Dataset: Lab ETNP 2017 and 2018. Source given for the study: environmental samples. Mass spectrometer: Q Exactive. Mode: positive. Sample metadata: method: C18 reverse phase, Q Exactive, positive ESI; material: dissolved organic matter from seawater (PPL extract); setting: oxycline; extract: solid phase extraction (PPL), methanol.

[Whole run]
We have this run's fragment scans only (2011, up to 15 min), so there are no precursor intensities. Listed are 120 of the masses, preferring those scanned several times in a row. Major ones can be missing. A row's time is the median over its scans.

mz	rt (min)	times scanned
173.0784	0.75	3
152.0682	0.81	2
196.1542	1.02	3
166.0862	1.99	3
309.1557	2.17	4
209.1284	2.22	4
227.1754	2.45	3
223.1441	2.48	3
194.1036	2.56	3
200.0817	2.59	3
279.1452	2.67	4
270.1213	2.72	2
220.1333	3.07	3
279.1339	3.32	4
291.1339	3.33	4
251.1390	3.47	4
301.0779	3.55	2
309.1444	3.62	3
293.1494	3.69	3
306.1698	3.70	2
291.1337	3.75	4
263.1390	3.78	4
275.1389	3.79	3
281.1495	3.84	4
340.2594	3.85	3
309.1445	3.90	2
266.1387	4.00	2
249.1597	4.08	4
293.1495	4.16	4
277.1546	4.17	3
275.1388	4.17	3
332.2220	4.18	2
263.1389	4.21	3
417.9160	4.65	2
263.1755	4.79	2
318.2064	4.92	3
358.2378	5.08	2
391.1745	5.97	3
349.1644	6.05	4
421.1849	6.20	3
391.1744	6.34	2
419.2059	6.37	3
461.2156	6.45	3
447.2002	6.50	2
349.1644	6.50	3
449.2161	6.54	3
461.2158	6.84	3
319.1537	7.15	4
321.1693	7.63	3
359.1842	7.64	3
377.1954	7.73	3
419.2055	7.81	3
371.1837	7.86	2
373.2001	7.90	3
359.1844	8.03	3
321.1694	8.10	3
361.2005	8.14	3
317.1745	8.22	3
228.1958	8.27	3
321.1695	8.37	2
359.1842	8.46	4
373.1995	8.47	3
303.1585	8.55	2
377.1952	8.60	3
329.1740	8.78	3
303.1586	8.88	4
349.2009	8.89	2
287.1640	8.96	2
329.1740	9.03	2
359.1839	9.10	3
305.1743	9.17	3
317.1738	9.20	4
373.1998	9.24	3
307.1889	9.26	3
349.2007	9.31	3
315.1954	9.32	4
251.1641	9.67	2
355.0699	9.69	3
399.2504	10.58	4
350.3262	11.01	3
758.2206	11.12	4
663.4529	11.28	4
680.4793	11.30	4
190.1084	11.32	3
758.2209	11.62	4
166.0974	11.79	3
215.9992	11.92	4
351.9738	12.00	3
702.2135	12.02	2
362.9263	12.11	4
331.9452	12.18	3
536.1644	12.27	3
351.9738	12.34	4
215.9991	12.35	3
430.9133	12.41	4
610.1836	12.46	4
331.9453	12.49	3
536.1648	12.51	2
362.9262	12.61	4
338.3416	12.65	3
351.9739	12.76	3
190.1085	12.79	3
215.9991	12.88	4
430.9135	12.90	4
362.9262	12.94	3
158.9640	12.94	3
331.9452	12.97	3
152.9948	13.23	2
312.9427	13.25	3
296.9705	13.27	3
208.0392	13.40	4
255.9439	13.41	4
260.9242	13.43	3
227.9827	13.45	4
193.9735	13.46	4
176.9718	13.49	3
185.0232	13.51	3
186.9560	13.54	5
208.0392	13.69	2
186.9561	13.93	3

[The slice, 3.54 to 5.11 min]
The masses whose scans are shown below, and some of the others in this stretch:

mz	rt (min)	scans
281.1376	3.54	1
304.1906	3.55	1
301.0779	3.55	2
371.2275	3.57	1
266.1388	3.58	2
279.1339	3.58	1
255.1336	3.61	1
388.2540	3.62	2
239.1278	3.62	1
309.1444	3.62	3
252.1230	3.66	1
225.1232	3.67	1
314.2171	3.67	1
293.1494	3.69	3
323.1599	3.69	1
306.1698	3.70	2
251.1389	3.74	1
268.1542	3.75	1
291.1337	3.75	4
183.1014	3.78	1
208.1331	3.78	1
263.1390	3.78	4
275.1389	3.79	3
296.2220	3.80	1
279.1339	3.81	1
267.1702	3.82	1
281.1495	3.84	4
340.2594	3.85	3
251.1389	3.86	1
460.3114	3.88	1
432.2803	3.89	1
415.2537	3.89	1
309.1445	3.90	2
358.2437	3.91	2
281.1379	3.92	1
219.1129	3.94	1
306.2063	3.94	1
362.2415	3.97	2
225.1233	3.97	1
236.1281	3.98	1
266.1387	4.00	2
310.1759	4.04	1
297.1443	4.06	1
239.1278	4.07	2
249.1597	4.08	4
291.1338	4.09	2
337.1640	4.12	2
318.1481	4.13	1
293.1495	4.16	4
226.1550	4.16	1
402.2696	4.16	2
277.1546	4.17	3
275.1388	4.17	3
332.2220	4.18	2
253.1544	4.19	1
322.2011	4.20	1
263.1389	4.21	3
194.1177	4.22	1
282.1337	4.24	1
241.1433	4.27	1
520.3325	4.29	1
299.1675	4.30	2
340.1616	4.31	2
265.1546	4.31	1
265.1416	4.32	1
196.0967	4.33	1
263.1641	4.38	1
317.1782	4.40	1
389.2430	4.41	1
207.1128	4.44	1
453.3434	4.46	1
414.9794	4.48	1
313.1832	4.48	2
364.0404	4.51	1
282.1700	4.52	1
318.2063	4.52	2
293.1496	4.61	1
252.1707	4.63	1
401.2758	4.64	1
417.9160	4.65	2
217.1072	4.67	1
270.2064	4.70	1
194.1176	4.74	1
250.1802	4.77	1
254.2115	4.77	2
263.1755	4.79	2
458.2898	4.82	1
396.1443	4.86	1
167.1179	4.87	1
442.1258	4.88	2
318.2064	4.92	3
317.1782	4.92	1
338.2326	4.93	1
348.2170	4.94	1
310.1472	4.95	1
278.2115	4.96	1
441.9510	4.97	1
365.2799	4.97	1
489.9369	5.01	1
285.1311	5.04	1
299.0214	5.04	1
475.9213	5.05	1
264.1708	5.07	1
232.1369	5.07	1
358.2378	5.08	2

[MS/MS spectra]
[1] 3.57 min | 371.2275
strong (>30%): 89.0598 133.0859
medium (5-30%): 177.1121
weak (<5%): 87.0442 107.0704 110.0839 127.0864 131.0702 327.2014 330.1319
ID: [M+H]+ of C16H34O9: Octaethylene glycol, OCCOCCOCCOCCOCCOCCOCCOCCO.
Peaks: 177.1121: C8H17O4+ (*CCOCCOCCOCCO); 133.0859: C6H13O3+ (*CCOCCOCCO); 89.0598: C4H9O2+ (*CCOCCO); 87.0442: C4H7O2+
Chance of each structure for C16H34O9 [M+H]+: Octaethylene glycol, OCCOCCOCCOCCOCCOCCOCCOCCO: 0.92; not listed: 0.08

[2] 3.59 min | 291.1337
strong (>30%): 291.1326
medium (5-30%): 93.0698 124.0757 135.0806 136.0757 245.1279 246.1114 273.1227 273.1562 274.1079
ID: Ion formula C15H19N2O4+; adduct and structure open.
Peaks: 291.1326: C15H19N2O4+ (precursor); 274.1079: C15H16NO4+ (NH3 lost); 273.1227: C15H17N2O3+ (H2O lost); 245.1279: C14H17N2O2+ (CH2O2 lost); 136.0757: C8H10NO+; 135.0806: C9H11O+; 124.0757: C7H10NO+; 93.0698: C7H9+

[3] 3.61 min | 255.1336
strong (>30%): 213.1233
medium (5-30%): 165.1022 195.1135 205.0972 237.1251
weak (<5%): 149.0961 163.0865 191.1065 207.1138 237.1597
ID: Likely formula C12H18N2O4 ([M+H]+, ion C12H19N2O4+).
Peaks: 213.1233: C10H17N2O3+ (C2H2O lost); 205.0972: C11H13N2O2+; 195.1135: C10H15N2O2+ (C2H4O2 lost); 165.1022: C9H13N2O+ (C3H6O3 lost)

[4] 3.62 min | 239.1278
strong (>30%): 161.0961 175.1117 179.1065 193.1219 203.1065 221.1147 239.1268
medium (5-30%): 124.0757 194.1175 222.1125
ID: Ion formula C13H19O4+; adduct and structure open.
Peaks: 239.1268: C13H19O4+ (precursor); 203.1065: C13H15O2+ (2 H2O lost); 193.1219: C12H17O2+ (CH2O2 lost); 179.1065: C11H15O2+ (C2H4O2 lost); 175.1117: C12H15O+ (CH2O2 + H2O lost); 161.0961: C11H13O+ (C2H6O3 lost)

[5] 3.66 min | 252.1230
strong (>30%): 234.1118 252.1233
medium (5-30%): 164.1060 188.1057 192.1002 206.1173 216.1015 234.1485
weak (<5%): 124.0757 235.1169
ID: Ion formula C13H18NO4+; adduct and structure open.
Peaks: 252.1233: C13H18NO4+ (precursor); 234.1118: C13H16NO3+ (H2O lost); 216.1015: C13H14NO2+ (2 H2O lost); 206.1173: C12H16NO2+ (CH2O2 lost); 124.0757: C7H10NO+

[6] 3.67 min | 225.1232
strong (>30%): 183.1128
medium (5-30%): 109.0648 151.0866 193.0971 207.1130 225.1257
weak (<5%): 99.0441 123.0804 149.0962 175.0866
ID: Likely formula C11H16N2O3 ([M+H]+, ion C11H17N2O3+).
Peaks: 225.1257: C11H17N2O3+ (precursor); 207.1130: C11H15N2O2+ (H2O lost); 193.0971: C10H13N2O2+ (CH4O lost); 183.1128: C9H15N2O2+ (C2H2O lost); 175.0866: C10H11N2O+; 151.0866: C8H11N2O+ (C3H6O2 lost); 109.0648: C7H9O+

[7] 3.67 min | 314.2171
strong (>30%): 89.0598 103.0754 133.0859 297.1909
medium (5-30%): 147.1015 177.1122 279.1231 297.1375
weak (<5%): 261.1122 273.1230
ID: Likely formula C13H28O7 ([M+NH4]+, ion C13H32NO7+).
Peaks: 297.1909: C13H29O7+ (NH3 lost); 147.1015: C7H15O3+; 133.0859: C6H13O3+; 103.0754: C5H11O2+; 89.0598: C4H9O2+
Chance of each structure for C13H28O7 [M+NH4]+: hexaethylene glycol monomethyl ether, COCCOCCOCCOCCOCCOCCO: 0.46; not listed: 0.54

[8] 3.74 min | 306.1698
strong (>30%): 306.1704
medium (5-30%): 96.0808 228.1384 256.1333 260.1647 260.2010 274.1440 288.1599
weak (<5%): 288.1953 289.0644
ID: Likely formula C17H23NO4 ([M+H]+, ion C17H24NO4+).
Peaks: 306.1704: C17H24NO4+ (precursor); 288.1599: C17H22NO3+ (H2O lost); 274.1440: C16H20NO3+ (CH4O lost); 260.1647: C16H22NO2+ (CH2O2 lost); 256.1333: C16H18NO2+; 228.1384: C15H18NO+ (C2H6O3 lost); 96.0808: C6H10N+

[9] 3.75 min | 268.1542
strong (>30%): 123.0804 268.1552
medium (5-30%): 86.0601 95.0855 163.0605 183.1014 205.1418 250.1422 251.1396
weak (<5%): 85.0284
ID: Ion formula C14H22NO4+; adduct and structure open.
Peaks: 268.1552: C14H22NO4+ (precursor); 183.1014: C10H15O3+ (C4H7NO lost); 123.0804: C8H11O+; 95.0855: C7H11+; 86.0601: C4H8NO+; 85.0284: C4H5O2+

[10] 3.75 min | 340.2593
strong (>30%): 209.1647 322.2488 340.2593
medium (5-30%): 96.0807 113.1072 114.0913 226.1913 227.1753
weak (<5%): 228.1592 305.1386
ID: Ion formula C18H34N3O3+; adduct and structure open. Class: Lactams.
Peaks: 340.2593: C18H34N3O3+ (precursor); 322.2488: C18H32N3O2+ (H2O lost); 227.1753: C12H23N2O2+; 226.1913: C12H24N3O+; 209.1647: C12H21N2O+; 114.0913: C6H12NO+; 113.1072: C6H13N2+; 96.0807: C6H10N+

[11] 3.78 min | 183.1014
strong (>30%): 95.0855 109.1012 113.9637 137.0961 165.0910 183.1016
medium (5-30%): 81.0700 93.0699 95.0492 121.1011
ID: Ion formula C10H15O3+; adduct and structure open.
Peaks: 183.1016: C10H15O3+ (precursor); 165.0910: C10H13O2+ (H2O lost); 137.0961: C9H13O+ (CH2O2 lost); 121.1011: C9H13+ (CH2O3 lost); 109.1012: C8H13+ (C2H2O3 lost); 95.0855: C7H11+ (C3H4O3 lost); 95.0492: C6H7O+ (C4H8O2 lost); 93.0699: C7H9+ (C3H6O3 lost); 81.0700: C6H9+

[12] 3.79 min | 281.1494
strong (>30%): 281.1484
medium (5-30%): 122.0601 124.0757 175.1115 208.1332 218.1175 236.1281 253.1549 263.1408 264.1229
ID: Ion formula C14H21N2O4+; adduct and structure open.
Peaks: 281.1484: C14H21N2O4+ (precursor); 264.1229: C14H18NO4+ (NH3 lost); 253.1549: C13H21N2O3+ (CO lost); 236.1281: C13H18NO3+ (CH3NO lost); 218.1175: C13H16NO2+ (CH5NO2 lost); 208.1332: C12H18NO2+ (C2H3NO2 lost); 175.1115: C12H15O+; 124.0757: C7H10NO+; 122.0601: C7H8NO+

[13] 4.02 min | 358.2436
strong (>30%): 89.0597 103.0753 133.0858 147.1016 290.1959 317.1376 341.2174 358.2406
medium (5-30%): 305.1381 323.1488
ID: Ion formula C15H36NO8+; adduct and structure open. Class: Organooxygen compounds.
Peaks: 358.2406: C15H36NO8+ (precursor); 341.2174: C15H33O8+ (NH3 lost); 290.1959: C14H28NO5+; 147.1016: C7H15O3+; 133.0858: C6H13O3+; 103.0753: C5H11O2+; 89.0597: C4H9O2+

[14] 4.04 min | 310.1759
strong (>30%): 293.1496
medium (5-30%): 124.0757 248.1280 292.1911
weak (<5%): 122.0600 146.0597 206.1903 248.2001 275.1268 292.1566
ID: Best ion formula, uncertain: C15H24N3O4+.
Peaks: 293.1496: C15H21N2O4+ (NH3 lost); 248.1280: C14H18NO3+ (CH6N2O lost); 206.1903: C14H24N+; 124.0757: C7H10NO+; 122.0600: C7H8NO+

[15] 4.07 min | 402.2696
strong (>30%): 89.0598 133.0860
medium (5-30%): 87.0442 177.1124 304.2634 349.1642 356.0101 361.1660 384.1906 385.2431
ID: Likely formula C17H36O9 ([M+NH4]+, ion C17H40NO9+). Class: Organooxygen compounds.
Peaks: 385.2431: C17H37O9+ (NH3 lost); 177.1124: C8H17O4+; 133.0860: C6H13O3+; 89.0598: C4H9O2+; 87.0442: C4H7O2+
Chance of each structure for C17H36O9 [M+NH4]+: COCCOCCOCCOCCOCCOCCOCCOCCO: 0.10; CC(O)COCCOCCOCCOCCOCCOCCOCCO: 0.04; OCCCOCCOCCOCCOCCOCCOCCOCCO (in silico): 0.03; not listed: 0.83

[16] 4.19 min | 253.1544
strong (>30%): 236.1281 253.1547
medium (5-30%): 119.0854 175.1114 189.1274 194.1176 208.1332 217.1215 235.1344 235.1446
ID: Best ion formula, uncertain: C13H21N2O3+.
Peaks: 253.1547: C13H21N2O3+ (precursor); 236.1281: C13H18NO3+ (NH3 lost); 235.1446: C13H19N2O2+ (H2O lost); 208.1332: C12H18NO2+ (CH3NO lost); 194.1176: C11H16NO2+ (C2H5NO lost); 175.1114: C12H15O+ (CH6N2O2 lost); 119.0854: C9H11+

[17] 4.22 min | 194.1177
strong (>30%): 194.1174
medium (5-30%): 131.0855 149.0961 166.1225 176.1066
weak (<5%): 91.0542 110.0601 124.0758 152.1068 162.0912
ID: Ion formula C11H16NO2+; adduct and structure open.
Peaks: 194.1174: C11H16NO2+ (precursor); 176.1066: C11H14NO+ (H2O lost); 166.1225: C10H16NO+ (CO lost); 162.0912: C10H12NO+ (CH4O lost); 152.1068: C9H14NO+ (C2H2O lost); 149.0961: C10H13O+ (CH3NO lost); 131.0855: C10H11+ (CH5NO2 lost); 124.0758: C7H10NO+ (C4H6O lost); 110.0601: C6H8NO+ (C5H8O lost); 91.0542: C7H7+

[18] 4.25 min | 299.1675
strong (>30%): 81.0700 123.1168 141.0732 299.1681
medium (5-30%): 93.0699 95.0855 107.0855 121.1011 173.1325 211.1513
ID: Precursor ion composition C16H27O3S+; no structure assigned.
Peaks: 299.1681: C16H27O3S+ (precursor); 211.1513: C13H23S+ (C3H4O3 lost); 173.1325: C13H17+; 141.0732: C8H13S+; 123.1168: C9H15+; 121.1011: C9H13+; 107.0855: C8H11+; 95.0855: C7H11+; 93.0699: C7H9+; 81.0700: C6H9+

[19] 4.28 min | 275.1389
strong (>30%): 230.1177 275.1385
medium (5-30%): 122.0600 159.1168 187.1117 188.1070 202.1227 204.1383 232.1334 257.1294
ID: Ion formula C15H19N2O3+; adduct and structure open.
Peaks: 275.1385: C15H19N2O3+ (precursor); 257.1294: C15H17N2O2+ (H2O lost); 232.1334: C14H18NO2+ (HNCO lost); 230.1177: C14H16NO2+ (CH3NO lost); 204.1383: C13H18NO+ (C2HNO2 lost); 202.1227: C13H16NO+ (C2H3NO2 lost); 188.1070: C12H14NO+ (C3H5NO2 lost); 187.1117: C13H15O+ (C2H4N2O2 lost); 159.1168: C12H15+; 122.0600: C7H8NO+

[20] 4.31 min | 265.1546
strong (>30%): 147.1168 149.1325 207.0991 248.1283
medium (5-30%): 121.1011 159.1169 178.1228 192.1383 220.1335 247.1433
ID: Ion formula C14H21N2O3+; adduct and structure open.
Peaks: 248.1283: C14H18NO3+ (NH3 lost); 247.1433: C14H19N2O2+ (H2O lost); 220.1335: C13H18NO2+ (CH3NO lost); 192.1383: C12H18NO+ (C2H3NO2 lost); 178.1228: C11H16NO+ (C3H5NO2 lost); 159.1169: C12H15+; 149.1325: C11H17+; 147.1168: C11H15+; 121.1011: C9H13+

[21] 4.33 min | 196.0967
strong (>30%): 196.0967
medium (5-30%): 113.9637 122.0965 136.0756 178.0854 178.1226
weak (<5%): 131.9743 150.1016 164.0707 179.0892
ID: Ion formula C10H14NO3+; adduct and structure open.
Peaks: 196.0967: C10H14NO3+ (precursor); 178.0854: C10H12NO2+ (H2O lost); 164.0707: C9H10NO2+ (CH4O lost); 136.0756: C8H10NO+ (C2H4O2 lost); 122.0965: C8H12N+ (C2H2O3 lost)

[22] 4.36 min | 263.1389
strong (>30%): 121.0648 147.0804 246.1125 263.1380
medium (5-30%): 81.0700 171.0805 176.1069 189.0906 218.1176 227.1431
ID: Ion formula C14H19N2O3+; adduct and structure open.
Peaks: 263.1380: C14H19N2O3+ (precursor); 246.1125: C14H16NO3+ (NH3 lost); 218.1176: C13H16NO2+ (CH3NO lost); 189.0906: C12H13O2+ (C2H6N2O lost); 176.1069: C11H14NO+ (C3H5NO2 lost); 171.0805: C12H11O+ (C2H8N2O2 lost); 147.0804: C10H11O+; 121.0648: C8H9O+; 81.0700: C6H9+

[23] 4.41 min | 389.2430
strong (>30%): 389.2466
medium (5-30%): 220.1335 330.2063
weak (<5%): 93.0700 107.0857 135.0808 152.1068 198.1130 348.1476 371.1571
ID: Fragments with one fitting formula: 152.1068 C9H14NO+, 135.0808 C9H11O+, 107.0857 C8H11+, 93.0700 C7H9+. Candidate ion formulas, none certain: C22H33N2O4+, score 0.47. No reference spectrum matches.

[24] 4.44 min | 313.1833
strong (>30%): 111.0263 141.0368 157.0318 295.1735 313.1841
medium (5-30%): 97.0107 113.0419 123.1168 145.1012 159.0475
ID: Best ion formula, uncertain: C17H29O3S+.
Peaks: 313.1841: C17H29O3S+ (precursor); 295.1735: C17H27O2S+ (H2O lost); 159.0475: C7H11O2S+; 157.0318: C7H9O2S+; 145.1012: C11H13+; 141.0368: C7H9OS+; 123.1168: C9H15+; 113.0419: C6H9S+; 111.0263: C6H7S+; 97.0107: C5H5S+

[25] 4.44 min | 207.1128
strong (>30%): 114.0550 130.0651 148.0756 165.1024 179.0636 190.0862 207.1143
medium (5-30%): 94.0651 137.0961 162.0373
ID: Best ion formula, uncertain: C11H15N2O2+.
Peaks: 207.1143: C11H15N2O2+ (precursor); 190.0862: C11H12NO2+ (NH3 lost); 165.1024: C9H13N2O+ (C2H2O lost); 148.0756: C9H10NO+ (C2H5NO lost); 137.0961: C9H13O+ (C2H2N2O lost); 130.0651: C9H8N+ (C2H7NO2 lost); 114.0550: C5H8NO2+ (C6H7N lost); 94.0651: C6H8N+

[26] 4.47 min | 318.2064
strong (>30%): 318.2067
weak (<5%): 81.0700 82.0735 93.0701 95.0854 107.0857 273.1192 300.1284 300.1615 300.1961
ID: Ion formula C19H28NO3+; adduct and structure open.
Peaks: 318.2067: C19H28NO3+ (precursor); 300.1961: C19H26NO2+ (H2O lost); 107.0857: C8H11+; 95.0854: C7H11+; 93.0701: C7H9+; 81.0700: C6H9+

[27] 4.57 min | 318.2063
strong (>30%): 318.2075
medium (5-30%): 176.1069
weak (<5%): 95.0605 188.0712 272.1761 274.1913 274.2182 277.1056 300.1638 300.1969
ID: Ion formula C19H28NO3+; adduct and structure open.
Peaks: 318.2075: C19H28NO3+ (precursor); 300.1969: C19H26NO2+ (H2O lost); 272.1761: C18H24O2+•; 188.0712: C11H10NO2+; 176.1069: C11H14NO+

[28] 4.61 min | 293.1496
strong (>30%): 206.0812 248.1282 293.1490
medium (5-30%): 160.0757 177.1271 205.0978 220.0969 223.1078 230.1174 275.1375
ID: Ion formula C15H21N2O4+; adduct and structure open.
Peaks: 293.1490: C15H21N2O4+ (precursor); 248.1282: C14H18NO3+ (CH3NO lost); 230.1174: C14H16NO2+ (CH5NO2 lost); 223.1078: C11H15N2O3+ (C4H6O lost); 220.0969: C12H14NO3+ (C3H7NO lost); 206.0812: C11H12NO3+ (C4H9NO lost); 205.0978: C11H13N2O2+ (C4H8O2 lost); 177.1271: C12H17O+; 160.0757: C10H10NO+

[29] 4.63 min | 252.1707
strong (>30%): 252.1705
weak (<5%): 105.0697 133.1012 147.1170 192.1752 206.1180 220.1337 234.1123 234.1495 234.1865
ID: Fragments with one fitting formula: 147.1170 C11H15+, 133.1012 C10H13+, 105.0697 C8H9+. No confident formula. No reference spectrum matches.

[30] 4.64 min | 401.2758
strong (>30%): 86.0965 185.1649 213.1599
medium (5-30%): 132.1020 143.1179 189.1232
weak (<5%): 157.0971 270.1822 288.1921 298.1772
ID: Likely formula C19H36N4O5 ([M+H]+, ion C19H37N4O5+). Class: Polypeptides.
Peaks: 288.1921: C13H26N3O4+; 270.1822: C13H24N3O3+; 213.1599: C11H21N2O2+; 189.1232: C8H17N2O3+; 185.1649: C10H21N2O+; 157.0971: C7H13N2O2+; 143.1179: C7H15N2O+; 132.1020: C6H14NO2+; 86.0965: C5H12N+

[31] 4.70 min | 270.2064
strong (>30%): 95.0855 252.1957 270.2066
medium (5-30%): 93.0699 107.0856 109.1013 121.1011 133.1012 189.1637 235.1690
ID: Ion formula C15H28NO3+; adduct and structure open.
Peaks: 270.2066: C15H28NO3+ (precursor); 252.1957: C15H26NO2+ (H2O lost); 235.1690: C15H23O2+ (H2O + NH3 lost); 189.1637: C14H21+; 133.1012: C10H13+; 121.1011: C9H13+; 109.1013: C8H13+; 107.0856: C8H11+; 95.0855: C7H11+; 93.0699: C7H9+

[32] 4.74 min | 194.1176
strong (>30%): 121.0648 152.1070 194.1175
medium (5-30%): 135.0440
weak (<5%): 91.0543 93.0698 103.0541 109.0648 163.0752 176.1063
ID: Likely formula C11H15NO2 ([M+H]+, ion C11H16NO2+).
Peaks: 194.1175: C11H16NO2+ (precursor); 163.0752: C10H11O2+ (CH5N lost); 152.1070: C9H14NO+ (C2H2O lost); 135.0440: C8H7O2+ (C3H9N lost); 121.0648: C8H9O+ (C3H7NO lost); 109.0648: C7H9O+ (C4H7NO lost); 93.0698: C7H9+
Chance of each structure for C11H15NO2 [M+H]+: N-[2-(4-hydroxyphenyl)ethyl]-N-methylacetamide, CC(=O)N(C)CCc1ccc(O)cc1: 0.36; not listed: 0.64

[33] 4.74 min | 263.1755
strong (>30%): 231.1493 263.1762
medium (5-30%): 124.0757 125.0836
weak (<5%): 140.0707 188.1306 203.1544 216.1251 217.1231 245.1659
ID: Ion formula C15H23N2O2+; adduct and structure open.
Peaks: 263.1762: C15H23N2O2+ (precursor); 231.1493: C14H19N2O+ (CH4O lost); 124.0757: C7H10NO+

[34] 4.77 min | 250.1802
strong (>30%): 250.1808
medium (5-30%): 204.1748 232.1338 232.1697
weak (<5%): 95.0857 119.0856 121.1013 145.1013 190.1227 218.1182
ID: Ion formula C15H24NO2+; adduct and structure open.
Peaks: 250.1808: C15H24NO2+ (precursor); 232.1697: C15H22NO+ (H2O lost); 204.1748: C14H22N+ (CH2O2 lost); 190.1227: C12H16NO+ (C3H8O lost); 145.1013: C11H13+; 121.1013: C9H13+; 119.0856: C9H11+; 95.0857: C7H11+

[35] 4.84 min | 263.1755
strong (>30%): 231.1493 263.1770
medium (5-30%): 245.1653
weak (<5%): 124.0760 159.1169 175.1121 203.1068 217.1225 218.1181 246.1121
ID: Ion formula C15H23N2O2+; adduct and structure open.
Peaks: 263.1770: C15H23N2O2+ (precursor); 245.1653: C15H21N2O+ (H2O lost); 231.1493: C14H19N2O+ (CH4O lost); 203.1068: C13H15O2+ (C2H8N2 lost); 124.0760: C7H10NO+

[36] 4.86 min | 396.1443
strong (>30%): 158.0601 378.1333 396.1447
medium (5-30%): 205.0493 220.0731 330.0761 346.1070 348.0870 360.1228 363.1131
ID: Ion formula C22H22NO6+; adduct and structure open.
Peaks: 396.1447: C22H22NO6+ (precursor); 378.1333: C22H20NO5+ (H2O lost); 360.1228: C22H18NO4+ (2 H2O lost); 348.0870: C20H14NO5+; 346.1070: C21H16NO4+; 330.0761: C20H12NO4+; 220.0731: C12H12O4+•; 205.0493: C11H9O4+; 158.0601: C10H8NO+

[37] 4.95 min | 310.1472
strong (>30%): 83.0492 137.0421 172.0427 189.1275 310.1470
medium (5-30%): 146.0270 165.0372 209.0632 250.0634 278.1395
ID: Likely formula C16H23NO3S ([M+H]+, ion C16H24NO3S+).
Peaks: 310.1470: C16H24NO3S+ (precursor); 209.0632: C11H13O2S+; 189.1275: C13H17O+; 172.0427: C7H10NO2S+; 165.0372: C9H9OS+; 146.0270: C5H8NO2S+; 137.0421: C8H9S+; 83.0492: C5H7O+

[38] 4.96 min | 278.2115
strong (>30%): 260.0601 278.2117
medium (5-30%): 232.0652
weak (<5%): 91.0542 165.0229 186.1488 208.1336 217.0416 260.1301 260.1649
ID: Ion formula C17H28NO2+; adduct and structure open. This scan alone may not settle the call.

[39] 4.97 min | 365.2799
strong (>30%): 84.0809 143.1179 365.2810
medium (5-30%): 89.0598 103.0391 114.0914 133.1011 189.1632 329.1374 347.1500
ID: Likely formula C21H36N2O3 ([M+H]+, ion C21H37N2O3+).
Peaks: 365.2810: C21H37N2O3+ (precursor); 189.1632: C14H21+; 143.1179: C7H15N2O+; 133.1011: C10H13+; 114.0914: C6H12NO+; 103.0391: C4H7O3+; 84.0809: C5H10N+

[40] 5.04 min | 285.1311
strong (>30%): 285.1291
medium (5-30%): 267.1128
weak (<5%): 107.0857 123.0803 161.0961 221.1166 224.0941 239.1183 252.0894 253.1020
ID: Fragments with one fitting formula: 123.0803 C8H11O+, 107.0857 C8H11+. No confident formula. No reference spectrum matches.

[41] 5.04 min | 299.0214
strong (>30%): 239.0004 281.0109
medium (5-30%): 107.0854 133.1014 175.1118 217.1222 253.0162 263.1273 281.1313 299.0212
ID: Mass differences fit H2O to 281.0109, CH2O2 to 253.0162, C2H4O2 to 239.0004. Candidate ion formulas, none certain: C12H11O7S+, score 0.30; C12H14Cl2NaO3+, score 0.10. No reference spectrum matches.

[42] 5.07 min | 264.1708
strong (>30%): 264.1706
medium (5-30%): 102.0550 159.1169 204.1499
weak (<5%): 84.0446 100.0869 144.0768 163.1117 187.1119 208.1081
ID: Ion formula C14H22N3O2+; adduct and structure open. Another ion of the same compound would help confirm this.
Peaks: 264.1706: C14H22N3O2+ (precursor); 208.1081: C10H14N3O2+ (C4H8 lost); 204.1499: C12H18N3+ (C2H4O2 lost); 187.1119: C13H15O+ (CH7N3O lost); 163.1117: C11H15O+; 159.1169: C12H15+; 144.0768: C5H10N3O2+; 102.0550: C4H8NO2+; 100.0869: C4H10N3+; 84.0446: C4H6NO+

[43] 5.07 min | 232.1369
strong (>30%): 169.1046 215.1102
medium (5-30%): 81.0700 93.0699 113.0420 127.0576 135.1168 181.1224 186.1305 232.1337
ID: Ion formula C11H22NO2S+; adduct and structure open. Class: Carboxylic acids and derivatives.
Peaks: 215.1102: C11H19O2S+ (NH3 lost); 186.1305: C10H20NS+ (CH2O2 lost); 181.1224: C11H17O2+; 169.1046: C10H17S+ (CH5NO2 lost); 135.1168: C10H15+; 127.0576: C7H11S+; 113.0420: C6H9S+; 93.0699: C7H9+; 81.0700: C6H9+

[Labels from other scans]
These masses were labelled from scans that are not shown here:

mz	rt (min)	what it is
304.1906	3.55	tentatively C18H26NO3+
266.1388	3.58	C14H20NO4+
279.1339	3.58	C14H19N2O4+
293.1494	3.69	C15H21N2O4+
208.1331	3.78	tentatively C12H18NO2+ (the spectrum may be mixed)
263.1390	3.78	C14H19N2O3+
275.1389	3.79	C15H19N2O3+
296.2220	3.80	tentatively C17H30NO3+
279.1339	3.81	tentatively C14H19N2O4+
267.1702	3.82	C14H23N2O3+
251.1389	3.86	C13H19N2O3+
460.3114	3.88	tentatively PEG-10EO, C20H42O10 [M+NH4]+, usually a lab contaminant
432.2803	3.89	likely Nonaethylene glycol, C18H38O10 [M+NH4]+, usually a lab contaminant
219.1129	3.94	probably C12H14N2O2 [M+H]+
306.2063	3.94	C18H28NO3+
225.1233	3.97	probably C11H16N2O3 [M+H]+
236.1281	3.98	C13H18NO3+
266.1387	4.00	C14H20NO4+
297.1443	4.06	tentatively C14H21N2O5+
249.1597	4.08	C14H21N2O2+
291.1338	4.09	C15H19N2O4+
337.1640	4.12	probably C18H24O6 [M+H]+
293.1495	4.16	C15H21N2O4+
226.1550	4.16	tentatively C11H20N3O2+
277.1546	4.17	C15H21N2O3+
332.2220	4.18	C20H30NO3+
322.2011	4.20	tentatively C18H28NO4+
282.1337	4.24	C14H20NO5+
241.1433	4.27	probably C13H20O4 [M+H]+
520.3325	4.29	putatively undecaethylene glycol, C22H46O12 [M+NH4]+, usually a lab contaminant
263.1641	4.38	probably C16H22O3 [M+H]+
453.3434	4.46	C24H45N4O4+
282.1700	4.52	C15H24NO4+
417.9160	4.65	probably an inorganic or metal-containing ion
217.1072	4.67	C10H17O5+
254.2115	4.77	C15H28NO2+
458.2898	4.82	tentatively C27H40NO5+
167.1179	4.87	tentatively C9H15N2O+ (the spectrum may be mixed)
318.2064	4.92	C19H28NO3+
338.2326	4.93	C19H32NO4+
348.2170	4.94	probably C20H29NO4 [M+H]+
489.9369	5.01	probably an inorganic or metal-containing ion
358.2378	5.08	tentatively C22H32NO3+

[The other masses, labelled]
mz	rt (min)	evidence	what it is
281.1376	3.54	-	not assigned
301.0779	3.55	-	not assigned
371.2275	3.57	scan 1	Octaethylene glycol, C16H34O9 [M+H]+, usually a lab contaminant
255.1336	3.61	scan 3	probably C12H18N2O4 [M+H]+
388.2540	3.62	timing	probably [M+NH4]+ of the molecule that gives 371.2275 (Octaethylene glycol), usually a lab contaminant
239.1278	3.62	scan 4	C13H19O4+
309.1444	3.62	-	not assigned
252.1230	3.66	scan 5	C13H18NO4+
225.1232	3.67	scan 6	probably C11H16N2O3 [M+H]+
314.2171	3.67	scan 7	probably C13H28O7 [M+NH4]+
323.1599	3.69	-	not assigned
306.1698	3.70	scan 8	probably C17H23NO4 [M+H]+
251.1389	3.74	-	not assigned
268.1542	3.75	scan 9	C14H22NO4+
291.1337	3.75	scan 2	C15H19N2O4+
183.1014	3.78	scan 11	C10H15O3+
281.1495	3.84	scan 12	C14H21N2O4+
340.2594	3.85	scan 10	C18H34N3O3+
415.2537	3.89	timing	probably [M+H]+ of the molecule that gives 432.2803 (likely Nonaethylene glycol), usually a lab contaminant
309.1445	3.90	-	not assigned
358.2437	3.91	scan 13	C15H36NO8+
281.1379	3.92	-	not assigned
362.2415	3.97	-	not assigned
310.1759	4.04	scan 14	tentatively C15H24N3O4+
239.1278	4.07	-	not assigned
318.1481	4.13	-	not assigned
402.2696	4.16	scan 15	probably C17H36O9 [M+NH4]+
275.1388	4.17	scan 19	C15H19N2O3+
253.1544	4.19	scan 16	tentatively C13H21N2O3+
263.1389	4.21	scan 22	C14H19N2O3+
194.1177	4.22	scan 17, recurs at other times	C11H16NO2+ (perhaps background, or a peak's tail)
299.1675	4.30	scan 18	C16H27O3S+
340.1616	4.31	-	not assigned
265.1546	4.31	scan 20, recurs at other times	C14H21N2O3+ (perhaps background, or a peak's tail)
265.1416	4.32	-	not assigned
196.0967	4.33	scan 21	C10H14NO3+
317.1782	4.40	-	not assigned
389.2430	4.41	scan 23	not assigned
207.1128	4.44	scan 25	tentatively C11H15N2O2+
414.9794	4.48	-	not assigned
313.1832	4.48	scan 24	tentatively C17H29O3S+
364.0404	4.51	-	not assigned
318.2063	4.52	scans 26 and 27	C19H28NO3+
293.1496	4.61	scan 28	C15H21N2O4+
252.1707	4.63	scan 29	not assigned
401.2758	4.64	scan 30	probably C19H36N4O5 [M+H]+
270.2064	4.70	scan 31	C15H28NO3+
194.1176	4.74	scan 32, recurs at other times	probably C11H15NO2 [M+H]+ (perhaps background, or a peak's tail)
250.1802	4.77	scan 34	C15H24NO2+
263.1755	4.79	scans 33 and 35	C15H23N2O2+
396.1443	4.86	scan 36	C22H22NO6+
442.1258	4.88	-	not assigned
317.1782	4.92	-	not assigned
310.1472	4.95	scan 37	probably C16H23NO3S [M+H]+
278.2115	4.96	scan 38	probably C17H28NO2+
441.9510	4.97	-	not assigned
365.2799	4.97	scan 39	probably C21H36N2O3 [M+H]+
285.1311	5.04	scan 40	not assigned
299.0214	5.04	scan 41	not assigned
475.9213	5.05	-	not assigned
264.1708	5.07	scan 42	probably C14H22N3O2+
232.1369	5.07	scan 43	C11H22NO2S+

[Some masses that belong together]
- At 3.57 min, 2 masses probably come from one molecule, Octaethylene glycol (C16H34O9), usually a lab contaminant: 371.2275 [M+H]+ and 388.2540 [M+NH4]+.
- At 3.89 min, 2 masses probably come from one molecule, likely Nonaethylene glycol (C18H38O10), usually a lab contaminant: 432.2803 [M+NH4]+ and 415.2537 [M+H]+.